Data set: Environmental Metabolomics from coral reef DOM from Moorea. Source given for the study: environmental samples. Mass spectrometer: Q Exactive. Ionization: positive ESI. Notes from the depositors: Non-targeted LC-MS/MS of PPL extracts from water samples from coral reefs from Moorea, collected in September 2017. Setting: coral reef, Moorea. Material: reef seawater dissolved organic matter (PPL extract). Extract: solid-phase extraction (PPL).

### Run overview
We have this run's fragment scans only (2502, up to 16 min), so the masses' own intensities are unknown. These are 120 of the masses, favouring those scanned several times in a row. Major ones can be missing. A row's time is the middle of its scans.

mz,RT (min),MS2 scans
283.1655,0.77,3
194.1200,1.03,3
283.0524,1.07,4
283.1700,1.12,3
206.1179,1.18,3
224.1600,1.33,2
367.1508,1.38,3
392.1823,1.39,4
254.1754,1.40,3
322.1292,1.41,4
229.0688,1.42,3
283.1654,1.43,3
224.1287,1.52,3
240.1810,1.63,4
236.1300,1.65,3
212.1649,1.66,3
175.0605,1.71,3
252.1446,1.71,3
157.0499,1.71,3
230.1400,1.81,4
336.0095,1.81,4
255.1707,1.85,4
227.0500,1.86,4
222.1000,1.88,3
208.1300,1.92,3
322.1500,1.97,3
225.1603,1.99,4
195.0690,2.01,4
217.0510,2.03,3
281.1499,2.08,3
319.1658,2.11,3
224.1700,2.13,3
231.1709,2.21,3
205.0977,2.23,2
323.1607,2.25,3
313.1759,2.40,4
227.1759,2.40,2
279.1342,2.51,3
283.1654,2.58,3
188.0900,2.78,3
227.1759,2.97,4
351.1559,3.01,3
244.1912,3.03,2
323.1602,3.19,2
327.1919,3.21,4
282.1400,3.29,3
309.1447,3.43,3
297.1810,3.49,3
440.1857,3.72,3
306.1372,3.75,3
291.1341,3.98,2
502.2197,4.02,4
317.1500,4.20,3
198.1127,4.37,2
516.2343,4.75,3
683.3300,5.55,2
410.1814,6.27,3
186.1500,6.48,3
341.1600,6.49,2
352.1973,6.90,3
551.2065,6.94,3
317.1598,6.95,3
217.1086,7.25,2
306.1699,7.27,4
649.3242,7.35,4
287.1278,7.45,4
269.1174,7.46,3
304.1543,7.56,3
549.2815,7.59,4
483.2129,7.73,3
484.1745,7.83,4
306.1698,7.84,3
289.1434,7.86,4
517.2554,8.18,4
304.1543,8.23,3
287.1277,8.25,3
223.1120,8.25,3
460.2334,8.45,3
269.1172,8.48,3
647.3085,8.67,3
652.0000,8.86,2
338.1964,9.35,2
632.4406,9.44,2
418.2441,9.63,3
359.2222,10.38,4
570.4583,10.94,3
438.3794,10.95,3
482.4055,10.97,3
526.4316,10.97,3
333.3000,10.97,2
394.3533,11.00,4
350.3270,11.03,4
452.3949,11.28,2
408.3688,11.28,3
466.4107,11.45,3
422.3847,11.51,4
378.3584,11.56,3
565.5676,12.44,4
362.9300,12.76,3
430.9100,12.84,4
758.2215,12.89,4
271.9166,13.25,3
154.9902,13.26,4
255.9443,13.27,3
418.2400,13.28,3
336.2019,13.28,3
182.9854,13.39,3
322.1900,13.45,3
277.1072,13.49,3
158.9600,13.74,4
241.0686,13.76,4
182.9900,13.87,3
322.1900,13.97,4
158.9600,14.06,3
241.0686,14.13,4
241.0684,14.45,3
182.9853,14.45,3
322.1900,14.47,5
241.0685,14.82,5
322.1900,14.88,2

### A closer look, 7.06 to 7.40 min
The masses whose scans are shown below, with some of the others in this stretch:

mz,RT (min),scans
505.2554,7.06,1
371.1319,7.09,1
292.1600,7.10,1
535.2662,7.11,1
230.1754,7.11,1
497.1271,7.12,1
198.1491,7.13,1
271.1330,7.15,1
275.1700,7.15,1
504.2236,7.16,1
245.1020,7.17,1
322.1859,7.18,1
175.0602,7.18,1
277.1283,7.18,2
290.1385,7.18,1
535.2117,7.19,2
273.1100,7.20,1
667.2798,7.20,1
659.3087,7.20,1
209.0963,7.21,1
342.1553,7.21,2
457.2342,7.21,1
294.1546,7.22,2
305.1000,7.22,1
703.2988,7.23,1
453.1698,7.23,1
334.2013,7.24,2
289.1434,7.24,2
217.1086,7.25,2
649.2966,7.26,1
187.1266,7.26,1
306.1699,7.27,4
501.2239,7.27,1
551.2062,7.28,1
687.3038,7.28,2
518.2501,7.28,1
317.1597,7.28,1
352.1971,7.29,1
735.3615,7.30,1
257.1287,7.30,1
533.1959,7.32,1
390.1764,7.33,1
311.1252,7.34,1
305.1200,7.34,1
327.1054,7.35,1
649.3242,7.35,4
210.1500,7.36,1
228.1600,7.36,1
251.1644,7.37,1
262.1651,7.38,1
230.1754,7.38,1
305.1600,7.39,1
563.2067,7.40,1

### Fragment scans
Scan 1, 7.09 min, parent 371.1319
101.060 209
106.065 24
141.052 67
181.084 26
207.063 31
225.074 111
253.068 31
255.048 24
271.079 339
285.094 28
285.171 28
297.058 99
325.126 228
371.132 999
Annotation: C15H24NaO9+; most likely C15H24O9 as [M+Na]+. No structure assigned. Confidence 0.98. Likely class: Carboxylic acids and derivatives.
Peaks: m/z 371.132 precursor | m/z 325.126 C14H22NaO7+ (loss of CH2O2) | m/z 297.058 C11H14NaO8+ (loss of C4H10O) | m/z 285.094 C11H18NaO7+ (loss of C4H6O2) | m/z 271.079 C10H16NaO7+ | m/z 255.048 C9H12NaO7+ | m/z 253.068 C10H14NaO6+ | m/z 225.074 C9H14NaO5+ | m/z 207.063 C9H12NaO4+ | m/z 181.084 C8H14NaO3+ | m/z 141.052 C5H10NaO3+ | m/z 101.060 C5H9O2+

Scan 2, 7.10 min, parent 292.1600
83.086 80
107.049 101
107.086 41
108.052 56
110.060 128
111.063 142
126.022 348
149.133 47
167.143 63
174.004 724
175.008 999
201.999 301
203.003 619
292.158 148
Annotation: Low-mass fragments fit 83.086 C6H11+. No formula scored well. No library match.

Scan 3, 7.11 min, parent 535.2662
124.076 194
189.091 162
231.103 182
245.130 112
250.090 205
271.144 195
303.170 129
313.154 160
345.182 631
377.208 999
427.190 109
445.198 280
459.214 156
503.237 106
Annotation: Low-mass fragments fit 124.076 C7H10NO+. No formula scored well. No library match.

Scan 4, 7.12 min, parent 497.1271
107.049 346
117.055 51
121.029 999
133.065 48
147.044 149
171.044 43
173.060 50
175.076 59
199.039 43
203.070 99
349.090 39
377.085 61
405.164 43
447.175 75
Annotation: Low-mass fragments fit 117.055 C5H9O3+, 107.049 C7H7O+. Tentative formulas, best first: C20H26NaO13+ 0.48; C15H30O16P+ 0.36; C26H25O8S+ 0.14. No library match.

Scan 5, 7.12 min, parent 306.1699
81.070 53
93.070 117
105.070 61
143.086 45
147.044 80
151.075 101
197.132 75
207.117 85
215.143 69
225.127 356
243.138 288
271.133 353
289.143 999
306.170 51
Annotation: Level 3: related to the [M+NH4]+ ion of 11a-Hydroxy-4,4,9-trimethyl-9-vinyl-1,2,3,4,9,10,11,11a-octahydrodibenzo[c,e]oxepine-5,7-dione, C=CC1(C)C=C2C(=O)OC(=O)C3=C(CCCC3(C)C)C2(O)CC1, with -C2H4 (-28.0313 Da). So [M+NH4]+ of C17H20O4. The link is tentative.
Peaks: m/z 306.170 precursor | m/z 289.143 C17H21O4+ (loss of NH3) | m/z 271.133 C17H19O3+ (loss of H2O + NH3) | m/z 243.138 C16H19O2+ (loss of CH5NO2) | m/z 225.127 C16H17O+ | m/z 207.117 C16H15+ | m/z 197.132 C15H17+ | m/z 143.086 C11H11+ | m/z 105.070 C8H9+ | m/z 93.070 C7H9+

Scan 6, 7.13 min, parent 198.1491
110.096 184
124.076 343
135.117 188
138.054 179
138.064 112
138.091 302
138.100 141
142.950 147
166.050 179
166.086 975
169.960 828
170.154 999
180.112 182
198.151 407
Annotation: Ion formula C11H20NO2+; adduct and structure open. Possibly formed in the source.

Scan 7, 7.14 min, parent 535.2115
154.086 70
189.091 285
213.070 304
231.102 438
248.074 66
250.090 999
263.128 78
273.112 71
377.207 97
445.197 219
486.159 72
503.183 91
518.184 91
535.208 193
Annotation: Best ion formula, uncertain: C26H35N2O8S+. Confidence 0.69.
Peaks: m/z 535.208 precursor | m/z 518.184 C26H32NO8S+ (loss of NH3) | m/z 486.159 C25H28NO7S+ | m/z 445.197 C23H29N2O7+ (loss of C3H6OS) | m/z 377.207 C20H29N2O5+ | m/z 263.128 C15H19O4+ | m/z 250.090 C13H16NO2S+ | m/z 248.074 C13H14NO2S+ | m/z 231.102 C14H15O3+ | m/z 189.091 C12H13O2+ | m/z 154.086 C8H12NO2+

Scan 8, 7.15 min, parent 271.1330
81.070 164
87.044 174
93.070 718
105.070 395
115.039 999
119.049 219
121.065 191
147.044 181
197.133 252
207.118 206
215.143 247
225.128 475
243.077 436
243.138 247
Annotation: Ion formula C17H19O3+; adduct and structure open. Confidence 1.00.
Peaks: m/z 243.138 C16H19O2+ (loss of CO) | m/z 225.128 C16H17O+ (loss of CH2O2) | m/z 215.143 C15H19O+ (loss of C2O2) | m/z 207.118 C16H15+ (loss of CH2O2 + H2O) | m/z 197.133 C15H17+ (loss of C2H2O3) | m/z 147.044 C9H7O2+ | m/z 121.065 C8H9O+ | m/z 119.049 C8H7O+ | m/z 115.039 C5H7O3+ | m/z 105.070 C8H9+ | m/z 93.070 C7H9+ | m/z 87.044 C4H7O2+ | m/z 81.070 C6H9+

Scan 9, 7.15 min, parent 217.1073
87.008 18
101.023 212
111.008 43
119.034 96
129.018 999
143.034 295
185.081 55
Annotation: Best ion formula, uncertain: C10H17O5+. Confidence 0.84. Likely class: Keto acids and derivatives.
Peaks: m/z 185.081 C9H13O4+ (loss of CH4O) | m/z 143.034 C6H7O4+ (loss of C4H10O) | m/z 129.018 C5H5O4+ (loss of C5H12O) | m/z 119.034 C4H7O4+ (loss of C6H10O) | m/z 111.008 C5H3O3+ | m/z 101.023 C4H5O3+

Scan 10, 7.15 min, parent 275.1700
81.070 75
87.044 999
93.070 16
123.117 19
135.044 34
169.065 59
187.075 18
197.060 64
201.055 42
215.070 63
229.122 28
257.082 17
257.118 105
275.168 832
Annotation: No formula scored well. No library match.

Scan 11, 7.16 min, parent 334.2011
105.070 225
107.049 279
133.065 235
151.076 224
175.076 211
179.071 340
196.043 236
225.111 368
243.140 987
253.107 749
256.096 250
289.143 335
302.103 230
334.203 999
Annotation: Ion formula C19H28NO4+; adduct and structure open. A better scan would help confirm this. Confidence 0.97.
Peaks: m/z 334.203 precursor | m/z 289.143 C17H21O4+ (loss of C2H7N) | m/z 179.071 C10H11O3+ | m/z 175.076 C11H11O2+ | m/z 151.076 C9H11O2+ | m/z 133.065 C9H9O+ | m/z 107.049 C7H7O+ | m/z 105.070 C8H9+

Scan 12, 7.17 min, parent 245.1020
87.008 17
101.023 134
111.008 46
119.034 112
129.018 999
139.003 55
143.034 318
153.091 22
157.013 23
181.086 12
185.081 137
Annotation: Ion formula C11H17O6+; adduct and structure open. Confidence 1.00. Likely class: Carboxylic acids and derivatives.
Peaks: m/z 185.081 C9H13O4+ (loss of C2H4O2) | m/z 143.034 C6H7O4+ | m/z 129.018 C5H5O4+ | m/z 119.034 C4H7O4+ | m/z 111.008 C5H3O3+ | m/z 101.023 C4H5O3+

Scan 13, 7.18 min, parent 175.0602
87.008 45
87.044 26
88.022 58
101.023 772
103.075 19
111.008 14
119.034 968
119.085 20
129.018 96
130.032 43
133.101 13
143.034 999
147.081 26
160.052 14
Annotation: Ion formula C7H11O5+; adduct and structure open. Confidence 1.00. Likely class: Keto acids and derivatives.
Peaks: m/z 143.034 C6H7O4+ (loss of CH4O) | m/z 129.018 C5H5O4+ (loss of C2H6O) | m/z 119.034 C4H7O4+ (loss of C3H4O) | m/z 101.023 C4H5O3+ (loss of C3H6O2) | m/z 87.008 C3H3O3+ (loss of C4H8O2)

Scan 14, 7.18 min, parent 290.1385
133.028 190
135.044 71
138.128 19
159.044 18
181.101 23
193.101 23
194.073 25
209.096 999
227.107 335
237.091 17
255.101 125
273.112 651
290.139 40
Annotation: Ion formula C16H20NO4+; adduct and structure open. Confidence 1.00.
Peaks: m/z 290.139 precursor | m/z 273.112 C16H17O4+ (loss of NH3) | m/z 255.101 C16H15O3+ (loss of H2O + NH3) | m/z 227.107 C15H15O2+ (loss of CH5NO2) | m/z 209.096 C15H13O+ | m/z 135.044 C8H7O2+ | m/z 133.028 C8H5O2+

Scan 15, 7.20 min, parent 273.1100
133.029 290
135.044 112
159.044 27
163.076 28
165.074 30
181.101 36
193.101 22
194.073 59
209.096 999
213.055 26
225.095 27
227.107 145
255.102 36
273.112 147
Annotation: Ion formula C14H18NaO4+; adduct and structure open. Another ion of the same compound would help confirm this. Some main peaks are unassigned, so the spectrum may be mixed.

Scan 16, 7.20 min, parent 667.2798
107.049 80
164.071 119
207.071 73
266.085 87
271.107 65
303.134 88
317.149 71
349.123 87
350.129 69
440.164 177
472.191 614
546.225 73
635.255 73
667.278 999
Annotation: Low-mass fragments fit 107.049 C7H7O+. No formula scored well. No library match.

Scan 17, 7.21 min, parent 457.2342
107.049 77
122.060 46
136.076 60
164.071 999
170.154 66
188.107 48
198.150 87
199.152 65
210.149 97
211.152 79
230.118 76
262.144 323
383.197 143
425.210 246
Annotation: Ion formula C25H33N2O6+; adduct and structure open. Confidence 0.93.
Peaks: m/z 383.197 C22H27N2O4+ (loss of C3H6O2) | m/z 262.144 C15H20NO3+ | m/z 230.118 C14H16NO2+ | m/z 210.149 C12H20NO2+ | m/z 198.150 C11H20NO2+ | m/z 188.107 C12H14NO+ | m/z 170.154 C10H20NO+ | m/z 164.071 C9H10NO2+ | m/z 136.076 C8H10NO+ | m/z 122.060 C7H8NO+ | m/z 107.049 C7H7O+

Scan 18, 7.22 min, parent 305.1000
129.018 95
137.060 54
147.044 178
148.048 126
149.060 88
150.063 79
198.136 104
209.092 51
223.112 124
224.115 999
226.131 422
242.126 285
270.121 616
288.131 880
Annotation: Best ion formula, uncertain: C14H18NaO6+. Another ion of the same compound would help confirm this. Some main peaks are unassigned, so the spectrum may be mixed.

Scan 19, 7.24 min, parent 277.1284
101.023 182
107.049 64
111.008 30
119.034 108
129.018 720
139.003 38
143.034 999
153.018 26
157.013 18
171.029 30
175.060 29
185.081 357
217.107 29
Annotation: [M+H]+ of C12H20O7; best candidate, uncertain: CCCCOC(=O)CC(O)(CC(=O)OC)C(=O)OC. Confidence 0.50. Likely class: Carboxylic acids and derivatives.
Ranked candidates for C12H20O7 [M+H]+: CCCCOC(=O)CC(O)(CC(=O)OC)C(=O)OC: 0.50 | none of these: 0.50
Peaks: m/z 185.081 C9H13O4+ (loss of C3H8O3) | m/z 143.034 C6H7O4+ | m/z 129.018 C5H5O4+ | m/z 119.034 C4H7O4+ | m/z 107.049 C7H7O+ | m/z 101.023 C4H5O3+

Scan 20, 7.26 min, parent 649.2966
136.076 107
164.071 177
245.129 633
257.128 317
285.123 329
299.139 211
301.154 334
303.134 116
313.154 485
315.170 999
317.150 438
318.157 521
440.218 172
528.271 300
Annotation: Low-mass fragments fit 136.076 C8H10NO+. Tentative formulas, best first: C32H45N2O12+ 0.13. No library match.

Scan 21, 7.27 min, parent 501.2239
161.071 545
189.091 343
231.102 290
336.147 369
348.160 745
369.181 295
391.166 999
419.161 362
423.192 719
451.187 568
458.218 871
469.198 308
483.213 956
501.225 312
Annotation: Ion formula C26H33N2O8+; adduct and structure open. Confidence 0.99.
Peaks: m/z 501.225 precursor | m/z 483.213 C26H31N2O7+ (loss of H2O) | m/z 469.198 C25H29N2O7+ (loss of CH4O) | m/z 458.218 C25H32NO7+ (loss of HNCO) | m/z 451.187 C25H27N2O6+ | m/z 423.192 C24H27N2O5+ (loss of C2H6O3) | m/z 419.161 C24H23N2O5+ | m/z 391.166 C23H23N2O4+ | m/z 369.181 C21H25N2O4+ | m/z 348.160 C22H22NO3+ | m/z 336.147 C20H20N2O3+• | m/z 231.102 C14H15O3+ | m/z 189.091 C12H13O2+ | m/z 161.071 C9H9N2O+

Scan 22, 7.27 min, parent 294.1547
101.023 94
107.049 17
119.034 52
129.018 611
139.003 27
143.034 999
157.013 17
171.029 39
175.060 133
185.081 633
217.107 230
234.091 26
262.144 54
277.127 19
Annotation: Comes out with scan 19, and together they fit one molecule, C12H20O7, as [M+H]+ there and [M+NH4]+ here. [M+NH4]+ of C12H20O7; best candidate, uncertain: CCCCOC(=O)CC(O)(CC(=O)OC)C(=O)OC. Confidence 0.64. Likely class: Carboxylic acids and derivatives.
Ranked candidates for C12H20O7 [M+NH4]+: CCCCOC(=O)CC(O)(CC(=O)OC)C(=O)OC: 0.64 | none of these: 0.36
Peaks: m/z 217.107 C10H17O5+ (loss of C2H7NO2) | m/z 185.081 C9H13O4+ | m/z 175.060 C7H11O5+ | m/z 143.034 C6H7O4+ | m/z 129.018 C5H5O4+ | m/z 119.034 C4H7O4+ | m/z 101.023 C4H5O3+

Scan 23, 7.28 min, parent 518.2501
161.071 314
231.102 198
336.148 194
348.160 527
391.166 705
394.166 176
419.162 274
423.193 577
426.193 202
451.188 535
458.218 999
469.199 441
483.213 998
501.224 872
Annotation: C26H36N3O8+; most likely C26H32N2O8 as [M+NH4]+. No structure assigned. Confidence 0.99.
Peaks: m/z 501.224 C26H33N2O8+ (loss of NH3) | m/z 483.213 C26H31N2O7+ (loss of H2O + NH3) | m/z 469.199 C25H29N2O7+ | m/z 458.218 C25H32NO7+ (loss of CH4N2O) | m/z 451.188 C25H27N2O6+ | m/z 426.193 C24H28NO6+ (loss of C2H8N2O2) | m/z 423.193 C24H27N2O5+ | m/z 419.162 C24H23N2O5+ | m/z 394.166 C23H24NO5+ | m/z 391.166 C23H23N2O4+ | m/z 336.148 C20H20N2O3+• | m/z 231.102 C14H15O3+ | m/z 161.071 C9H9N2O+

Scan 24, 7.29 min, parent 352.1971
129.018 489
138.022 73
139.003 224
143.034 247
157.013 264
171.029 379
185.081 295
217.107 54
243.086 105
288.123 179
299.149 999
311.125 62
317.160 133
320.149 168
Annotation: C15H30NO8+; most likely C15H26O8 as [M+NH4]+. No structure assigned. Confidence 0.90. Likely class: Carboxylic acids and derivatives.
Peaks: m/z 317.160 C15H25O7+ (loss of H2O + NH3) | m/z 299.149 C15H23O6+ (loss of 2 H2O + NH3) | m/z 217.107 C10H17O5+ | m/z 185.081 C9H13O4+ | m/z 171.029 C7H7O5+ | m/z 157.013 C6H5O5+ | m/z 143.034 C6H7O4+ | m/z 129.018 C5H5O4+

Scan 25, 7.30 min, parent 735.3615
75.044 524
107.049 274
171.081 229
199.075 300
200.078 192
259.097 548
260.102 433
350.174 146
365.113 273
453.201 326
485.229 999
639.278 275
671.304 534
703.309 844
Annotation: Low-mass fragments fit 107.049 C7H7O+, 75.044 C3H7O2+. No formula scored well. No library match.

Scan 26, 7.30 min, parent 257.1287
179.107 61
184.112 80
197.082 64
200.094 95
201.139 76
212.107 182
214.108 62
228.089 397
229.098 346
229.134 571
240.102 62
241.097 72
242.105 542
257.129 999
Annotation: Ion formula C15H17N2O2+; adduct and structure open. Confidence 1.00.
Peaks: m/z 257.129 precursor | m/z 242.105 C14H14N2O2+• | m/z 241.097 C14H13N2O2+ (loss of CH4) | m/z 240.102 C15H14NO2+ (loss of NH3) | m/z 229.134 C14H17N2O+ (loss of CO) | m/z 229.098 C13H13N2O2+ (loss of C2H4) | m/z 228.089 C13H12N2O2+• | m/z 212.107 C14H14NO+ (loss of CH3NO) | m/z 201.139 C13H17N2+ (loss of C2O2) | m/z 200.094 C12H12N2O+• | m/z 184.112 C13H14N+ (loss of C2H3NO2) | m/z 179.107 C11H15O2+ (loss of C4H2N2)

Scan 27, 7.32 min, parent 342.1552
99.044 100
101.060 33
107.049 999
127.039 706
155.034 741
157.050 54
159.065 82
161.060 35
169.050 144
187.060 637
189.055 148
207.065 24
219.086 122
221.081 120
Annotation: C16H24NO7+; most likely C16H20O7 as [M+NH4]+. No structure assigned. Confidence 0.99.
Peaks: m/z 221.081 C12H13O4+ | m/z 219.086 C9H15O6+ | m/z 187.060 C8H11O5+ | m/z 169.050 C8H9O4+ | m/z 159.065 C7H11O4+ | m/z 157.050 C7H9O4+ | m/z 155.034 C7H7O4+ | m/z 127.039 C6H7O3+ | m/z 107.049 C7H7O+ | m/z 99.044 C5H7O2+

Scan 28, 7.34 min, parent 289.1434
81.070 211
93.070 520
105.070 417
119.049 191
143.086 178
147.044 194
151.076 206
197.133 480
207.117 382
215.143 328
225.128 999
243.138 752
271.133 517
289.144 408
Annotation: This mass peaks at the same time as that of scan 5, and the two masses fit one molecule, C17H20O4, as [M+NH4]+ there and [M+H]+ here. So this ion is probably C17H21O4+.
Peaks: m/z 289.144 precursor | m/z 271.133 C17H19O3+ (loss of H2O) | m/z 243.138 C16H19O2+ (loss of CH2O2) | m/z 225.128 C16H17O+ (loss of CH2O2 + H2O) | m/z 215.143 C15H19O+ (loss of C2H2O3) | m/z 207.117 C16H15+ | m/z 197.133 C15H17+ (loss of C2H4O4) | m/z 151.076 C9H11O2+ | m/z 147.044 C9H7O2+ | m/z 143.086 C11H11+ | m/z 119.049 C8H7O+ | m/z 105.070 C8H9+ | m/z 93.070 C7H9+ | m/z 81.070 C6H9+

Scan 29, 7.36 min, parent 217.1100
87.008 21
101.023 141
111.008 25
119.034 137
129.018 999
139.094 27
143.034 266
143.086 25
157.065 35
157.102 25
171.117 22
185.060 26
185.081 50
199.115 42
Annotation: No formula scored well. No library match.

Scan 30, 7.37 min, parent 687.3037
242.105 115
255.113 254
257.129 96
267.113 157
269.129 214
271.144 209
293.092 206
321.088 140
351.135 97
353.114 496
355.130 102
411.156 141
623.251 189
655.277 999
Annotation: Best ion formula, uncertain: C37H43N4O9+. Confidence 0.56.
Peaks: m/z 655.277 C36H39N4O8+ (loss of CH4O) | m/z 623.251 C35H35N4O7+ | m/z 411.156 C22H23N2O6+ | m/z 355.130 C19H19N2O5+ | m/z 353.114 C19H17N2O5+ | m/z 351.135 C20H19N2O4+ | m/z 321.088 C18H13N2O4+ | m/z 293.092 C17H13N2O3+ | m/z 271.144 C16H19N2O2+ | m/z 269.129 C16H17N2O2+ | m/z 267.113 C16H15N2O2+ | m/z 257.129 C15H17N2O2+ | m/z 255.113 C15H15N2O2+ | m/z 242.105 C14H14N2O2+•

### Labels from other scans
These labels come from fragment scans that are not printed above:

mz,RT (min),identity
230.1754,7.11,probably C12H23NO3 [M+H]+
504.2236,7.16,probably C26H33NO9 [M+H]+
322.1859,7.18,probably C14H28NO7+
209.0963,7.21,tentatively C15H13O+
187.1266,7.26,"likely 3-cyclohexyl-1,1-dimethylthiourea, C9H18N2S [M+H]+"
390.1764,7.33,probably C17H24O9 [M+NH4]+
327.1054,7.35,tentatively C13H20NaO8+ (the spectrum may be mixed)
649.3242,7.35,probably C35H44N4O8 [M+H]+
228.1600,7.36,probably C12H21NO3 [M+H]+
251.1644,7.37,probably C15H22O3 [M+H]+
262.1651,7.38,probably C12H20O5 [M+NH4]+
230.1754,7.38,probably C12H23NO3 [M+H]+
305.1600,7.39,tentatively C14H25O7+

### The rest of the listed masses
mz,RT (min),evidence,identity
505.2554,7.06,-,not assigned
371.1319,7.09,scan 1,probably C15H24O9 [M+Na]+
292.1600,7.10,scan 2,not assigned
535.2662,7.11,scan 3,not assigned
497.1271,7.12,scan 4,not assigned
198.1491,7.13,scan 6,probably C11H20NO2+
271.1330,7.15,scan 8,C17H19O3+
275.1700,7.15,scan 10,not assigned
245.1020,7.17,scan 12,C11H17O6+
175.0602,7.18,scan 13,C7H11O5+
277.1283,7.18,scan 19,"tentatively CCCCOC(=O)CC(O)(CC(=O)OC)C(=O)OC, C12H20O7 [M+H]+, usually a lab contaminant"
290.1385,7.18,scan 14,C16H20NO4+
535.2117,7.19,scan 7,tentatively C26H35N2O8S+
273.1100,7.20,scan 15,probably C14H18NaO4+ (the spectrum may be mixed)
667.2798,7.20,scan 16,not assigned
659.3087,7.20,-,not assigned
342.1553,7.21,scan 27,probably C16H20O7 [M+NH4]+
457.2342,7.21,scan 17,C25H33N2O6+
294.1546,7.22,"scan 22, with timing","probably [M+NH4]+ of the molecule that gives 277.1283 (tentatively CCCCOC(=O)CC(O)(CC(=O)OC)C(=O)OC), usually a lab contaminant"
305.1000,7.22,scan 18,tentatively C14H18NaO6+ (the spectrum may be mixed)
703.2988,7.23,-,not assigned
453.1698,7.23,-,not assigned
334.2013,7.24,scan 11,probably C19H28NO4+
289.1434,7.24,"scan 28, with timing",probably [M+H]+ of the molecule that gives 306.1699 (C17H20O4)
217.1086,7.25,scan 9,tentatively C10H17O5+
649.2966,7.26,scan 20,not assigned
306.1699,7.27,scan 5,probably C17H20O4 [M+NH4]+
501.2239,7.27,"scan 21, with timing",probably [M+H]+ of the molecule that gives 518.2501 (C26H32N2O8)
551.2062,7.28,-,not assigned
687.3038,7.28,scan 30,tentatively C37H43N4O9+
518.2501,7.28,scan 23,probably C26H32N2O8 [M+NH4]+
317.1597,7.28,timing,probably [M+H-H2O]+ of the molecule that gives 352.1971 (C15H26O8)
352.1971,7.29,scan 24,probably C15H26O8 [M+NH4]+
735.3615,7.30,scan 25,not assigned
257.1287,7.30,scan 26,C15H17N2O2+
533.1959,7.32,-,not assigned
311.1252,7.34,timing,probably [M+Na]+ of the molecule that gives 306.1699 (C17H20O4)
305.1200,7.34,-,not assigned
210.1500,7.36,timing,probably [M+H-H2O]+ of the molecule that gives 228.1600 (C12H21NO3)
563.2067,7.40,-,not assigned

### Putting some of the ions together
- At 7.18 min, 2 masses probably come from one molecule, tentatively CCCCOC(=O)CC(O)(CC(=O)OC)C(=O)OC (C12H20O7), usually a lab contaminant: 277.1283 [M+H]+ and 294.1546 [M+NH4]+.
- At 7.27 min, 3 masses probably come from one molecule, C17H20O4: 306.1699 [M+NH4]+, 289.1434 [M+H]+ and 311.1252 [M+Na]+.
- At 7.28 min, 2 masses probably come from one molecule, C26H32N2O8: 518.2501 [M+NH4]+ and 501.2239 [M+H]+.
- At 7.29 min, 2 masses probably come from one molecule, C15H26O8: 352.1971 [M+NH4]+ and 317.1597 [M+H-H2O]+.
- At 7.36 min, 2 masses probably come from one molecule, C12H21NO3: 228.1600 [M+H]+ and 210.1500 [M+H-H2O]+.